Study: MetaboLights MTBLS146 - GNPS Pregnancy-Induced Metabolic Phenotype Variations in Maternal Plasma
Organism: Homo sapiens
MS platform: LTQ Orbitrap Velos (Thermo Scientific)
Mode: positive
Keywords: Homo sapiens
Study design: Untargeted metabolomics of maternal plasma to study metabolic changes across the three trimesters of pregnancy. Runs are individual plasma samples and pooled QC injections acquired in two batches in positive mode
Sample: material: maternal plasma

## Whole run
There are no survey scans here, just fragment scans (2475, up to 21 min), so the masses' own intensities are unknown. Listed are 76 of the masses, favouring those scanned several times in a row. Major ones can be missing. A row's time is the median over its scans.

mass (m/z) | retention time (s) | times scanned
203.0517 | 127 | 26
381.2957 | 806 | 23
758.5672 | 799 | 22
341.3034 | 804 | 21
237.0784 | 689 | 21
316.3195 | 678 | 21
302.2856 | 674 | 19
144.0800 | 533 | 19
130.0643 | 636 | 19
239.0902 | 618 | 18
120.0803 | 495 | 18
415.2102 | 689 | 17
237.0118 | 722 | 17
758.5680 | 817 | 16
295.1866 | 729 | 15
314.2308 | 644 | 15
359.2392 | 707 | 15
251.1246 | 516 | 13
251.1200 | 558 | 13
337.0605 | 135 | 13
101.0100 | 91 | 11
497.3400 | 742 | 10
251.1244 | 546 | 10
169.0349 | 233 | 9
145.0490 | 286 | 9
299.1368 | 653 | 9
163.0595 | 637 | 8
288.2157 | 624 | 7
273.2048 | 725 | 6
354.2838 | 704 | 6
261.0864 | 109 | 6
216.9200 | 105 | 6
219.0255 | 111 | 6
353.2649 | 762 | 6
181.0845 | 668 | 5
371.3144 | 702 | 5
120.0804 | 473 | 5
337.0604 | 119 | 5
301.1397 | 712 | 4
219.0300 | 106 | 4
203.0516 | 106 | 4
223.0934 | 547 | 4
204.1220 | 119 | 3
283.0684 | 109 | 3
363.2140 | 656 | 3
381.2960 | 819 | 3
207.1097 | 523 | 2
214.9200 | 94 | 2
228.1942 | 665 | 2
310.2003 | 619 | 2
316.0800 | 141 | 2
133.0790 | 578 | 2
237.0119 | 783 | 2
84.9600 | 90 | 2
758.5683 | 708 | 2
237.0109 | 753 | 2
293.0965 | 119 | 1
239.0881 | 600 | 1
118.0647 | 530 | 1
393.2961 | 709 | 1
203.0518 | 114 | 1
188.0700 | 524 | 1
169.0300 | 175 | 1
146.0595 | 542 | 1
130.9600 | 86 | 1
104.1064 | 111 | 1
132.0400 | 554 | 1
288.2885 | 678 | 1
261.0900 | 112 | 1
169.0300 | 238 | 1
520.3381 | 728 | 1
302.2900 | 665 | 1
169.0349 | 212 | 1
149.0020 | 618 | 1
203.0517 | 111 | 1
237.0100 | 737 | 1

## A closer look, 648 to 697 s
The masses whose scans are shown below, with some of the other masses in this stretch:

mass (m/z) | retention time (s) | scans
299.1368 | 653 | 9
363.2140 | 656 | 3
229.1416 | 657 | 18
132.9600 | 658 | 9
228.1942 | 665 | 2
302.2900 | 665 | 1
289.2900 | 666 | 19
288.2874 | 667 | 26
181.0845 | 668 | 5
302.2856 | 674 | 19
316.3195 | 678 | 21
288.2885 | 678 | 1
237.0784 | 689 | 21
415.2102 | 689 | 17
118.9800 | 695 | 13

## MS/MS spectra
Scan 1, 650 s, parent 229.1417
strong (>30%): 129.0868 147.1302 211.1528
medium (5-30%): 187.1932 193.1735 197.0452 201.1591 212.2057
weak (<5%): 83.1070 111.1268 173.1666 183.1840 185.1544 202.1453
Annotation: Best ion formula, uncertain: C12H21O4+. This scan alone may not settle the call. Some main peaks are unassigned, so the spectrum may be mixed.

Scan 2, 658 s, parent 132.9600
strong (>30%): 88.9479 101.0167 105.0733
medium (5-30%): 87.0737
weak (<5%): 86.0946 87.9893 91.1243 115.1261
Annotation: Reads as inorganic or metal-containing ion. This scan alone may not settle the call. (p = 0.78)

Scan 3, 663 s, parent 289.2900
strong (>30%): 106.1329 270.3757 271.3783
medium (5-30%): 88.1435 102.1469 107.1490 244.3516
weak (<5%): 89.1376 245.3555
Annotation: Best ion formula, uncertain: C17H38NO2+. What was isolated is the M+1 isotope of that ion.

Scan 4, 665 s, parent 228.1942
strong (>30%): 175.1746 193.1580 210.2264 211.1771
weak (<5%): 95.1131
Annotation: Best ion formula, uncertain: C13H26NO2+. Some main peaks are unassigned, so the spectrum may be mixed.

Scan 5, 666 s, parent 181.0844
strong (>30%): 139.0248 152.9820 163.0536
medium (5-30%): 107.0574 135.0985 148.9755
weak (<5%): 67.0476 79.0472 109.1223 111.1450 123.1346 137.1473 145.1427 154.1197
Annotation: Best ion formula, uncertain: C10H13O3+. This scan alone may not settle the call. Some main peaks are unassigned, so the spectrum may be mixed.

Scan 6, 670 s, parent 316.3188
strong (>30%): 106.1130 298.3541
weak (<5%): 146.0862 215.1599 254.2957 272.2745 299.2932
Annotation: Best ion formula, uncertain: C19H42NO2+. This scan alone may not settle the call. Some main peaks are unassigned, so the spectrum may be mixed.

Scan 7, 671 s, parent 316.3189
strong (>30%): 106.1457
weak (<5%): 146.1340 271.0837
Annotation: Best ion formula, uncertain: C19H42NO2+. This scan alone may not settle the call. Some main peaks are unassigned, so the spectrum may be mixed.

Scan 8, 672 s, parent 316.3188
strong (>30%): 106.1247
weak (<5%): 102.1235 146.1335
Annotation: Best ion formula, uncertain: C19H42NO2+. This scan alone may not settle the call. Some main peaks are unassigned, so the spectrum may be mixed.

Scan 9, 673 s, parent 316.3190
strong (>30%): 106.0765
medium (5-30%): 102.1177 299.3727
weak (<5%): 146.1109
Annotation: Best ion formula, uncertain: C19H42NO2+. This scan alone may not settle the call.

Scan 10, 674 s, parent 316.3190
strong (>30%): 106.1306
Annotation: Best ion formula, uncertain: C19H42NO2+. This scan alone may not settle the call. Some main peaks are unassigned, so the spectrum may be mixed.

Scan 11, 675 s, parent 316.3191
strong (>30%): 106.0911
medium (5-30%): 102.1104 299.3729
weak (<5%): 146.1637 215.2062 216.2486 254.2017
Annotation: Best ion formula, uncertain: C19H42NO2+. This scan alone may not settle the call. Some main peaks are unassigned, so the spectrum may be mixed.

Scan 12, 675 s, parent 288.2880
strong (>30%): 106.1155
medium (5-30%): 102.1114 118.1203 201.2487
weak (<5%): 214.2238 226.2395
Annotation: Best ion formula, uncertain: C17H38NO2+. This scan alone may not settle the call. Some main peaks are unassigned, so the spectrum may be mixed.

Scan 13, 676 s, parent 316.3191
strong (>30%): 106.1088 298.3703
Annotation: Best ion formula, uncertain: C19H42NO2+. This scan alone may not settle the call. Some main peaks are unassigned, so the spectrum may be mixed.

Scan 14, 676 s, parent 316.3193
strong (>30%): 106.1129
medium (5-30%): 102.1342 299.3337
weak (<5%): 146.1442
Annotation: Best ion formula, uncertain: C19H42NO2+. This scan alone may not settle the call. Some main peaks are unassigned, so the spectrum may be mixed.

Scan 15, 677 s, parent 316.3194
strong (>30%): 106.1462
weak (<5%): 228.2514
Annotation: Best ion formula, uncertain: C19H42NO2+. This scan alone may not settle the call. Some main peaks are unassigned, so the spectrum may be mixed.

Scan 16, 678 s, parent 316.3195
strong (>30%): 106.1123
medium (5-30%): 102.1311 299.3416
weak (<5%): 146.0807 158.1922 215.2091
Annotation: Best ion formula, uncertain: C19H42NO2+. This scan alone may not settle the call. Some main peaks are unassigned, so the spectrum may be mixed.

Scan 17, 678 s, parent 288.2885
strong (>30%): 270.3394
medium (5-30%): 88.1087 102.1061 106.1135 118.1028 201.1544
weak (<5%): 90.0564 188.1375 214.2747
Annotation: Best ion formula, uncertain: C17H38NO2+. This scan alone may not settle the call. Some main peaks are unassigned, so the spectrum may be mixed.

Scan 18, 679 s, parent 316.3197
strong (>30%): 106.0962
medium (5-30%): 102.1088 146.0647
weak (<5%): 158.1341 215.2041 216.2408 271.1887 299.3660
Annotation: Best ion formula, uncertain: C19H42NO2+. This scan alone may not settle the call. Some main peaks are unassigned, so the spectrum may be mixed.

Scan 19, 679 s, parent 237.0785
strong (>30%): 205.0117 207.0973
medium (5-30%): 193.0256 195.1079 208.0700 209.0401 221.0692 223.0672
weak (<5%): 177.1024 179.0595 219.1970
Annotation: Reads as siloxane background ion. This scan alone may not settle the call. (p = 0.93)

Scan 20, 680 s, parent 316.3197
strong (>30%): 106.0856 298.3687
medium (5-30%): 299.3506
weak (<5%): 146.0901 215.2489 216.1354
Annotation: Best ion formula, uncertain: C19H42NO2+. This scan alone may not settle the call. Some main peaks are unassigned, so the spectrum may be mixed.

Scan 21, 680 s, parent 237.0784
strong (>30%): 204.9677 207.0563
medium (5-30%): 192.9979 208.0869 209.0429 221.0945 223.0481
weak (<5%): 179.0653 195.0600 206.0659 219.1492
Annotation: Reads as siloxane background ion. This scan alone may not settle the call. (p = 0.93)

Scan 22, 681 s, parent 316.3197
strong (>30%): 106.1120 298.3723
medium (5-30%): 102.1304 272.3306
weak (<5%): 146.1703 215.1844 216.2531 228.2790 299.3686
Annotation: Best ion formula, uncertain: C19H42NO2+. This scan alone may not settle the call. Some main peaks are unassigned, so the spectrum may be mixed.

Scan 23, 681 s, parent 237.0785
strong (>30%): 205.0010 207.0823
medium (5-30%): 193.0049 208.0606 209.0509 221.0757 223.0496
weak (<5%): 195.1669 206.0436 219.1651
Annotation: Reads as siloxane background ion. This scan alone may not settle the call. (p = 0.93)

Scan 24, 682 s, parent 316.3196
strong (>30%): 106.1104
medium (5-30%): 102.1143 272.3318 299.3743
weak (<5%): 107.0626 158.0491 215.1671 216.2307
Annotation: Best ion formula, uncertain: C19H42NO2+. This scan alone may not settle the call. Some main peaks are unassigned, so the spectrum may be mixed.

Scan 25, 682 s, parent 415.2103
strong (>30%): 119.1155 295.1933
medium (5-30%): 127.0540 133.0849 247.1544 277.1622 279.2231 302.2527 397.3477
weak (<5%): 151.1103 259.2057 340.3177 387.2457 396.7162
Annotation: Best ion formula, uncertain: C22H32NaO6+. This scan alone may not settle the call. Some main peaks are unassigned, so the spectrum may be mixed.

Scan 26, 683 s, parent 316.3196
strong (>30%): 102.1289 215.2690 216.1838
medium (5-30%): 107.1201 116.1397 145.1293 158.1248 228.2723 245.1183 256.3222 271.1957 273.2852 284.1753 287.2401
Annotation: Best ion formula, uncertain: C19H42NO2+. This scan alone may not settle the call. Some main peaks are unassigned, so the spectrum may be mixed.

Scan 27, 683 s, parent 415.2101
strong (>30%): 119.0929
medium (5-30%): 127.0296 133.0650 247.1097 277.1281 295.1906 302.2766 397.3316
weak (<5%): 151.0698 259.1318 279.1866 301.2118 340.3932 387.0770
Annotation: Best ion formula, uncertain: C24H31O6+. This scan alone may not settle the call.

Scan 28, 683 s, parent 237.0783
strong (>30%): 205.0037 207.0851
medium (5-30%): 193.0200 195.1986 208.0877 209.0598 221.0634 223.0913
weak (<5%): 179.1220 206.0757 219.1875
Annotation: Reads as siloxane background ion. This scan alone may not settle the call. (p = 0.93)

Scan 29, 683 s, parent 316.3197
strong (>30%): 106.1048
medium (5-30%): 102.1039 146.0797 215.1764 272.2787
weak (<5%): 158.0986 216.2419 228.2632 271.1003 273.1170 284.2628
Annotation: Best ion formula, uncertain: C19H42NO2+. This scan alone may not settle the call. Some main peaks are unassigned, so the spectrum may be mixed.

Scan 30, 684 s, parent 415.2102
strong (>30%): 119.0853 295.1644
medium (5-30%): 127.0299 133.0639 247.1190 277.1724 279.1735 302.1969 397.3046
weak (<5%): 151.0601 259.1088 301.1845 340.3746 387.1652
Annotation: Best ion formula, uncertain: C24H31O6+. This scan alone may not settle the call. (p = 0.78).
Assigned peaks: 119.0853 = C9H11+; 133.0639 = C9H9O+; 247.1190 = C11H19O6+ loss of C13H12; 279.1735 = C20H23O+ loss of C4H8O5

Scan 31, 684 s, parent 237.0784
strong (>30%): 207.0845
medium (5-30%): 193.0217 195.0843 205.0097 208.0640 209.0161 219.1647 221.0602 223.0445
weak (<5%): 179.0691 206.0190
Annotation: Reads as siloxane background ion. This scan alone may not settle the call. (p = 0.93)

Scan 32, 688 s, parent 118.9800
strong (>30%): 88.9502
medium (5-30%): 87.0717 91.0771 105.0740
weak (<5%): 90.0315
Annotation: Reads as inorganic or metal-containing ion. This scan alone may not settle the call. (p = 0.78)

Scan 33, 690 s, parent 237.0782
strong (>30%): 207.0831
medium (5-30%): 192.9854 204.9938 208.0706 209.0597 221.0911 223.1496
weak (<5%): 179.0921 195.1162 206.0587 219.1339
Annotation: Reads as siloxane background ion. This scan alone may not settle the call. (p = 0.93)

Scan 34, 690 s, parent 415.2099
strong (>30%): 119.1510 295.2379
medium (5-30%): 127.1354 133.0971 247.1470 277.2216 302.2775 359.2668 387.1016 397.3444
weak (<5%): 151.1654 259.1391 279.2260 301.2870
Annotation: Best ion formula, uncertain: C24H31O6+. This scan alone may not settle the call. Some main peaks are unassigned, so the spectrum may be mixed.

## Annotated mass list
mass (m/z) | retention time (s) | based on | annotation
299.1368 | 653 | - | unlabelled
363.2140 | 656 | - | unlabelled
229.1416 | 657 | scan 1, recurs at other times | tentatively C12H21O4+ (the spectrum may be mixed) (perhaps background, or a peak's tail)
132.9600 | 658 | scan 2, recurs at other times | probably an inorganic or metal-containing ion (perhaps background, or a peak's tail)
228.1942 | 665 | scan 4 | tentatively C13H26NO2+ (the spectrum may be mixed)
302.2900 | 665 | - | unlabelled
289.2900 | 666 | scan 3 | perhaps an isotope peak of C17H38NO2+
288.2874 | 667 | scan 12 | tentatively C17H38NO2+ (the spectrum may be mixed)
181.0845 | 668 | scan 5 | tentatively C10H13O3+ (the spectrum may be mixed)
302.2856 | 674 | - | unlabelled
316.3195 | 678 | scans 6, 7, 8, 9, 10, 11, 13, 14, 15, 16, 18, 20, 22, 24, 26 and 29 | tentatively C19H42NO2+ (the spectrum may be mixed)
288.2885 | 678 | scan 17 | tentatively C17H38NO2+ (the spectrum may be mixed)
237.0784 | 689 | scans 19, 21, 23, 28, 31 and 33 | probably a siloxane background ion
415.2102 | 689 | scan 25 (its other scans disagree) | tentatively C22H32NaO6+ (the spectrum may be mixed)
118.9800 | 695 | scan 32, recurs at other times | probably an inorganic or metal-containing ion (perhaps background, or a peak's tail)